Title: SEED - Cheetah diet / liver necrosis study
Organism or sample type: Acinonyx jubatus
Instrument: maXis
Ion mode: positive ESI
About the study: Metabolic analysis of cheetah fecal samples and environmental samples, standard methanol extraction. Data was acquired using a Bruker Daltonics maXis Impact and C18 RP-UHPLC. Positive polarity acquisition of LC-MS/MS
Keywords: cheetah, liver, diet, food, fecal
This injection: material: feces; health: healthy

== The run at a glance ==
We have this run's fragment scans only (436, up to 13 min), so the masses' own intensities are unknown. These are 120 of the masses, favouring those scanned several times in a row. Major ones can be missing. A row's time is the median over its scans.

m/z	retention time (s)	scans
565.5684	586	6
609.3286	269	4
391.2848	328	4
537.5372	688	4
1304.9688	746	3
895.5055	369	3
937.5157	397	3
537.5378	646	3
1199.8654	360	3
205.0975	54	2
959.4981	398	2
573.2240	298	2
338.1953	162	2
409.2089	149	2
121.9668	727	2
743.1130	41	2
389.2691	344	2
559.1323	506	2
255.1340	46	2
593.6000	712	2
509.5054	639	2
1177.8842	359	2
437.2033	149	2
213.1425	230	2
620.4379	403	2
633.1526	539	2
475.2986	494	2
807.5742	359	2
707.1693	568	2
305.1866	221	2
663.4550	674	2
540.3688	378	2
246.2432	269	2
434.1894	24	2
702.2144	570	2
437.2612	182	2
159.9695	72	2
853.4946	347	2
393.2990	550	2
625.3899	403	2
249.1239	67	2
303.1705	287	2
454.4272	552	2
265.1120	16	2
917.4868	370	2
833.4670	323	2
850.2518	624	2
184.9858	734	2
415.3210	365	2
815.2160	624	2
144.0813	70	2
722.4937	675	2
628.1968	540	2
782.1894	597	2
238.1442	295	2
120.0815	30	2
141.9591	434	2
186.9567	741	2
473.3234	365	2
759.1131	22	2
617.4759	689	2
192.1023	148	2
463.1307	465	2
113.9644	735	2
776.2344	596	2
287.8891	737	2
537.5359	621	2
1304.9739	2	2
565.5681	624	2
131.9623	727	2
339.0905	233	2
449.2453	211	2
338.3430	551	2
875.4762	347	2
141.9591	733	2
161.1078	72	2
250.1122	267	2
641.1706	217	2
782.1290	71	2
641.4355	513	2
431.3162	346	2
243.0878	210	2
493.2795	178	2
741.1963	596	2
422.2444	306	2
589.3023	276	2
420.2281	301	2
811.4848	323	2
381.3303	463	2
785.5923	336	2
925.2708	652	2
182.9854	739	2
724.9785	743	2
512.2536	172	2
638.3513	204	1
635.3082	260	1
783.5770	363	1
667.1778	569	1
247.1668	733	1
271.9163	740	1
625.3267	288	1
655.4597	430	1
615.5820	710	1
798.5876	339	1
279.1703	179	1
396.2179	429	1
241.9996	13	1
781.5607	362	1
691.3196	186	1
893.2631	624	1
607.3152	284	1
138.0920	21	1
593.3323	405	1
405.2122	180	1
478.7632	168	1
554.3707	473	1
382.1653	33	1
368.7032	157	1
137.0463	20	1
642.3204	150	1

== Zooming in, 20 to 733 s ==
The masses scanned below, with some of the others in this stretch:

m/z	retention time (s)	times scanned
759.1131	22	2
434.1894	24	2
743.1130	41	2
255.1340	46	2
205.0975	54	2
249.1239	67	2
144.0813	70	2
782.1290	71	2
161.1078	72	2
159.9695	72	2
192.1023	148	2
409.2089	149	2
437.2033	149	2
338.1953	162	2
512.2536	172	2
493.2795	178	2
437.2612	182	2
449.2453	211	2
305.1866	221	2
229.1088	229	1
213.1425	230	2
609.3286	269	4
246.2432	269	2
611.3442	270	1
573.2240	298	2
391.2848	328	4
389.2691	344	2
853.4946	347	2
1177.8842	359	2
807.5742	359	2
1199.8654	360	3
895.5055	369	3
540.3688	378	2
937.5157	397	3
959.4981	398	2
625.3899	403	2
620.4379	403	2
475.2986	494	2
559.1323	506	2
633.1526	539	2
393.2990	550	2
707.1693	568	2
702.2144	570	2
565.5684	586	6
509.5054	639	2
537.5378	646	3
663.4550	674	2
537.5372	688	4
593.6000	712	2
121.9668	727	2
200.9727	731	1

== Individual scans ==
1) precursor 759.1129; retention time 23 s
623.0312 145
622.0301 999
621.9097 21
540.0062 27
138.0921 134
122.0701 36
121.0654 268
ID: Small ions: 138.0921 C8H12NO+, 121.0654 C8H9O+. No formula scored well. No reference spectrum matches.

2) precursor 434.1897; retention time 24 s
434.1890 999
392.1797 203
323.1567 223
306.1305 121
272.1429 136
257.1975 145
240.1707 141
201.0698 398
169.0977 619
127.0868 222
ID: C17H32N5O4S2+; most likely C17H31N5O4S2 as [M+H]+. No structure assigned. Confidence 0.85.
Assigned peaks:
127.0868 C6H11N2O+
169.0977 C8H13N2O2+
240.1707 C12H22N3O2+ loss of C5H10N2O2S2
257.1975 C12H25N4O2+ loss of C5H7NO2S2
272.1429 C12H22N3O2S+ loss of C5H10N2O2S
306.1305 C12H24N3O2S2+ loss of C5H8N2O2
323.1567 C15H23N4O2S+
392.1797 C15H30N5O3S2+ loss of C2H2O
434.1890 precursor

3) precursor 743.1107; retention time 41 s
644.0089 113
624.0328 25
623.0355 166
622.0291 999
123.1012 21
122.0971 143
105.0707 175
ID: Small ions: 122.0971 C8H12N+, 105.0707 C8H9+. No formula scored well. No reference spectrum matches.

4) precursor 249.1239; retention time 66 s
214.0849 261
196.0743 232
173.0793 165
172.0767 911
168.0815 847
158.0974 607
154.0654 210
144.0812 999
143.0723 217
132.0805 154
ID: C13H17N2O3+; most likely C13H16N2O3 as [M+H]+. No structure assigned. Confidence 0.82.
Assigned peaks:
132.0805 C9H10N+ loss of C4H7NO3
144.0812 C10H10N+ loss of C3H7NO3
154.0654 C11H8N+
158.0974 C11H12N+ loss of C2H5NO3
168.0815 C12H10N+
172.0767 C11H10NO+ loss of C2H7NO2
Candidates for C13H16N2O3 [M+H]+, with the chance of each:
2-amino-3-[2-(2-hydroxyethyl)-1H-indol-3-yl]propanoic acid, NC(Cc1c(CCO)[nH]c2ccccc12)C(=O)O (0.26)
NC(CC12COCC1Nc1ccccc12)C(=O)O (0.06)
NC(CC12CCOC1Nc1ccccc12)C(=O)O (0.04)
NC(CC12OCCC1Nc1ccccc12)C(=O)O (0.04)
not listed (0.60)

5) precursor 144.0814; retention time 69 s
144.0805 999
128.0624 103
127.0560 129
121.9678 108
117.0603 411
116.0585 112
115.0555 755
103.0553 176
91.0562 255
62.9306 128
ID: Ion formula probably C10H10N+. This spectrum alone may not be enough to confirm it.

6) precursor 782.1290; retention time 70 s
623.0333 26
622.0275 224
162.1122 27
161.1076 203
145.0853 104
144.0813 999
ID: Small ions: 161.1076 C10H13N2+, 144.0813 C10H10N+. No formula scored well. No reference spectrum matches.

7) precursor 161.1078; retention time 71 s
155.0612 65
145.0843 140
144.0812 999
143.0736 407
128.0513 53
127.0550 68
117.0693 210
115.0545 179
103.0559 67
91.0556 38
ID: Likely Tryptamine, NCCc1c[nH]c2ccccc12 (C10H12N2, [M+H]+). Confidence 0.83.
Assigned peaks:
115.0545 C9H7+ loss of CH6N2
143.0736 C10H9N+•
144.0812 C10H10N+ loss of NH3
Candidates for C10H12N2 [M+H]+, with the chance of each:
Tryptamine, NCCc1c[nH]c2ccccc12 (0.83)
not listed (0.17)

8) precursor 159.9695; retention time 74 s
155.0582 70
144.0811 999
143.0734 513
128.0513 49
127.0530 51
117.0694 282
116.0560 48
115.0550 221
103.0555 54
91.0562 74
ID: No formula scored well. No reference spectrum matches.

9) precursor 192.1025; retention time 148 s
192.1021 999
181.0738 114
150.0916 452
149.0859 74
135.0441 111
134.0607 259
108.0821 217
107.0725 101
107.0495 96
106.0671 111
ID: The ion is C11H14NO2+. This scan alone may not settle the call. Confidence 0.95.
Assigned peaks:
107.0495 C7H7O+ loss of C4H7NO
107.0725 C7H9N+•
108.0821 C7H10N+ loss of C4H4O2
134.0607 C8H8NO+ loss of C3H6O
135.0441 C8H7O2+ loss of C3H7N
150.0916 C9H12NO+ loss of C2H2O
192.1021 precursor

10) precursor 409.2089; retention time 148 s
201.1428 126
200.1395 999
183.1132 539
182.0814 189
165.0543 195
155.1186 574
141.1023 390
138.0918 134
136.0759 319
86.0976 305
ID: [M+H]+ of C19H28N4O6; a weak lead is Asn-Leu-Tyr, CC(C)CC(NC(=O)C(N)CC(N)=O)C(=O)NC(Cc1ccc(O)cc1)C(=O)O or something close to it. Confidence 0.52.
Assigned peaks:
86.0976 C5H12N+
136.0759 C8H10NO+
138.0918 C8H12NO+
141.1023 C7H13N2O+
155.1186 C8H15N2O+
165.0543 C7H7N3O2+•
182.0814 C9H12NO3+
183.1132 C9H15N2O2+
200.1395 C9H18N3O2+
Candidates for C19H28N4O6 [M+H]+, with the chance of each:
Asn-Leu-Tyr, CC(C)CC(NC(=O)C(N)CC(N)=O)C(=O)NC(Cc1ccc(O)cc1)C(=O)O (0.42)
Asn-Ile-Tyr, CCC(C)C(NC(=O)C(N)CC(N)=O)C(=O)NC(Cc1ccc(O)cc1)C(=O)O (0.10)
not listed (0.48)

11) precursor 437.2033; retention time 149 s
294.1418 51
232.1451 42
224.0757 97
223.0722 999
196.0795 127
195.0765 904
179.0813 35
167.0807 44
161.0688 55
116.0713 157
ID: Ion formula probably C20H29N4O7+. Confidence 0.58.
Assigned peaks:
116.0713 C5H10NO2+
195.0765 C9H11N2O3+
223.0722 C10H11N2O4+
232.1451 C13H18N3O+

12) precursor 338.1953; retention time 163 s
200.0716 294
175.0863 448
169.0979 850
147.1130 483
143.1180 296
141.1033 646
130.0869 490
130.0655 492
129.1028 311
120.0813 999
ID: Small ions: 147.1130 C6H15N2O2+, 141.1033 C7H13N2O+, 130.0869 C6H12NO2+, 130.0655 C9H8N+, 129.1028 C6H13N2O+, 120.0813 C8H10N+. No formula scored well. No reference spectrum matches.

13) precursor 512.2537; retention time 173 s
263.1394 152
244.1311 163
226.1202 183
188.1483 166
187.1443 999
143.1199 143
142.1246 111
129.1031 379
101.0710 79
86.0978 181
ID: Small ions: 129.1031 C6H13N2O+, 101.0710 C4H9N2O+. No formula scored well. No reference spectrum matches.

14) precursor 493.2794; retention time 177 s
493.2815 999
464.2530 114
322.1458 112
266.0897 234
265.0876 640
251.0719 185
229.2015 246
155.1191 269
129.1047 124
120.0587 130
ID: [M+H]+ of C28H36N4O4; a weak lead is O=C1C2c3cc(ccc3OC2c2ccc(O)cc2)C2CC(O)=NCCCN1CCCCNCCCN2 or something close to it. This scan alone may not settle the call. Confidence 0.50.
Assigned peaks:
155.1191 C8H15N2O+
251.0719 C16H11O3+
265.0876 C17H13O3+
322.1458 C20H20NO3+ loss of C8H17N3O
493.2815 precursor
Candidates for C28H36N4O4 [M+H]+, with the chance of each:
O=C1C2c3cc(ccc3OC2c2ccc(O)cc2)C2CC(O)=NCCCN1CCCCNCCCN2 (0.28)
O=C1CC2NCCCNCCCCN(CCCN1)C(=O)C=Cc1ccc(O)c(c1)Oc1ccc2cc1 (0.10)
O=C1CC2NCCCNCCCCN(CCCN1)C(=O)C1c3c(cccc32)OC1c1ccc(O)cc1 (0.09)
O=C1CC2NCCCCNCCCN(CCCN1)C(=O)C1c3cc2ccc3OC1c1ccc(O)cc1 (0.05)
not listed (0.48)

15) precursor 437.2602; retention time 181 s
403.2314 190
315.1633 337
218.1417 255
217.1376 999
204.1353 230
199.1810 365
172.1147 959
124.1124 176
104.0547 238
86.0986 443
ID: Small ions: 124.1124 C8H14N+. No formula scored well. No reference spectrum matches.

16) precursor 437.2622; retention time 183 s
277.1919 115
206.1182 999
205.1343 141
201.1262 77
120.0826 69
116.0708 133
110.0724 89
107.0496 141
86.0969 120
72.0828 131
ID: Small ions: 116.0708 C5H10NO2+, 107.0496 C7H7O+, 86.0969 C5H12N+. No formula scored well. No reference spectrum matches.

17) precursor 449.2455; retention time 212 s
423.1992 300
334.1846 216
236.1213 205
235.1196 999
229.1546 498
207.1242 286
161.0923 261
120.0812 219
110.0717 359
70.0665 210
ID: Probably not a sample metabolite as such: magnesium adduct ion, MgC17H37N4O8+. Confidence 0.81.

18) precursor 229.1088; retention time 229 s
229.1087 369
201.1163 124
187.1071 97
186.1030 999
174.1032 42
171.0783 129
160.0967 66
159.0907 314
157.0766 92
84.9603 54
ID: Ion formula probably C12H13N4O+. This spectrum alone may not be enough to confirm it. Confidence 0.84.
Assigned peaks:
157.0766 C10H9N2+ loss of C2H4N2O
174.1032 C10H12N3+ loss of C2HNO
186.1030 C11H12N3+ loss of HNCO
229.1087 precursor

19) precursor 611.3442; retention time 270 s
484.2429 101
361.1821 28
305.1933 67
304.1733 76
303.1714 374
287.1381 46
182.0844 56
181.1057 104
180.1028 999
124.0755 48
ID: C33H47N4O7+; most likely C33H46N4O7 as [M+H]+. No structure assigned. Confidence 0.85.
Assigned peaks:
124.0755 C7H10NO+
180.1028 C10H14NO2+
303.1714 C17H23N2O3+

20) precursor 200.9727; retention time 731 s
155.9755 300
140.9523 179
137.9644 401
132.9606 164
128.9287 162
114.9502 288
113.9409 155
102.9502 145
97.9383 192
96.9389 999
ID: Reads as inorganic or metal-containing ion. Confidence 0.80.

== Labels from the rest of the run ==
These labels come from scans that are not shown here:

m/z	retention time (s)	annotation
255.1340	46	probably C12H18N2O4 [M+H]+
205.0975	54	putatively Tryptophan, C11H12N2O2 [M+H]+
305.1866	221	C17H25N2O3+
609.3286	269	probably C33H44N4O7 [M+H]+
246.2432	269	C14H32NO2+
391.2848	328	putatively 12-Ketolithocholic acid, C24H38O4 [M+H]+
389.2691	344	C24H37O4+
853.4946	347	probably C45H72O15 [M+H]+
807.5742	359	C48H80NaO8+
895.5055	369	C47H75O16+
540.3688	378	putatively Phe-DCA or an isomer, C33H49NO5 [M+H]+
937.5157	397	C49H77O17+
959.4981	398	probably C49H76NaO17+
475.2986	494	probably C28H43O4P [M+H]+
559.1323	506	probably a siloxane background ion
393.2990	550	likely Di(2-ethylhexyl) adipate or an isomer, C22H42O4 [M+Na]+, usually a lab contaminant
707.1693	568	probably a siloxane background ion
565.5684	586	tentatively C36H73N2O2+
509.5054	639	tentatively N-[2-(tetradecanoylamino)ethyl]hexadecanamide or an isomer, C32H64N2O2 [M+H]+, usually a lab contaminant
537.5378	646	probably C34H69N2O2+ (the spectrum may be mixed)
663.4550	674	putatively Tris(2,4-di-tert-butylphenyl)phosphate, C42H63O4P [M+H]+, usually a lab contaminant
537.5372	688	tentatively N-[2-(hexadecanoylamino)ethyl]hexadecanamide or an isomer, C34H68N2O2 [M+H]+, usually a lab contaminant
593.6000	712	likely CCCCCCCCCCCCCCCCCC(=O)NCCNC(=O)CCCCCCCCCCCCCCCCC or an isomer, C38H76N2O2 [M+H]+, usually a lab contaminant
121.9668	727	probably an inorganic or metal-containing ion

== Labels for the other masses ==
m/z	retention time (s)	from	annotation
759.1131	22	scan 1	unlabelled
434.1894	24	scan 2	probably C17H31N5O4S2 [M+H]+
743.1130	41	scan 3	unlabelled
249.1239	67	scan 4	probably C13H16N2O3 [M+H]+
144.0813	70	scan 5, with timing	probably [M+H-NH3]+ of the molecule that gives 161.1078 (likely Tryptamine)
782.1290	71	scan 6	unlabelled
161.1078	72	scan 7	likely Tryptamine, C10H12N2 [M+H]+
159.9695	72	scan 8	unlabelled
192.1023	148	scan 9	probably C11H14NO2+
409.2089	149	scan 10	tentatively Asn-Leu-Tyr or an isomer, C19H28N4O6 [M+H]+
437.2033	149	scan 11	tentatively C20H29N4O7+
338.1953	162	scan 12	unlabelled
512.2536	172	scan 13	unlabelled
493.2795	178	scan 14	tentatively O=C1C2c3cc(ccc3OC2c2ccc(O)cc2)C2CC(O)=NCCCN1CCCCNCCCN2 or an isomer, C28H36N4O4 [M+H]+
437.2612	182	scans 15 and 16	unlabelled
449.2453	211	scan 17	probably a magnesium adduct ion
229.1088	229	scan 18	tentatively C12H13N4O+
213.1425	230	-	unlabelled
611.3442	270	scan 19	probably C33H46N4O7 [M+H]+
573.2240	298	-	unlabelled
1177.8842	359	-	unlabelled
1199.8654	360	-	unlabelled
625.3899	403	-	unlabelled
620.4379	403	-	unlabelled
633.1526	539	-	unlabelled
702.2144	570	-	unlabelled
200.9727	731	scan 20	probably an inorganic or metal-containing ion

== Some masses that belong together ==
- At 72 s, 2 masses probably come from one molecule, likely Tryptamine (C10H12N2): 161.1078 [M+H]+ and 144.0813 [M+H-NH3]+.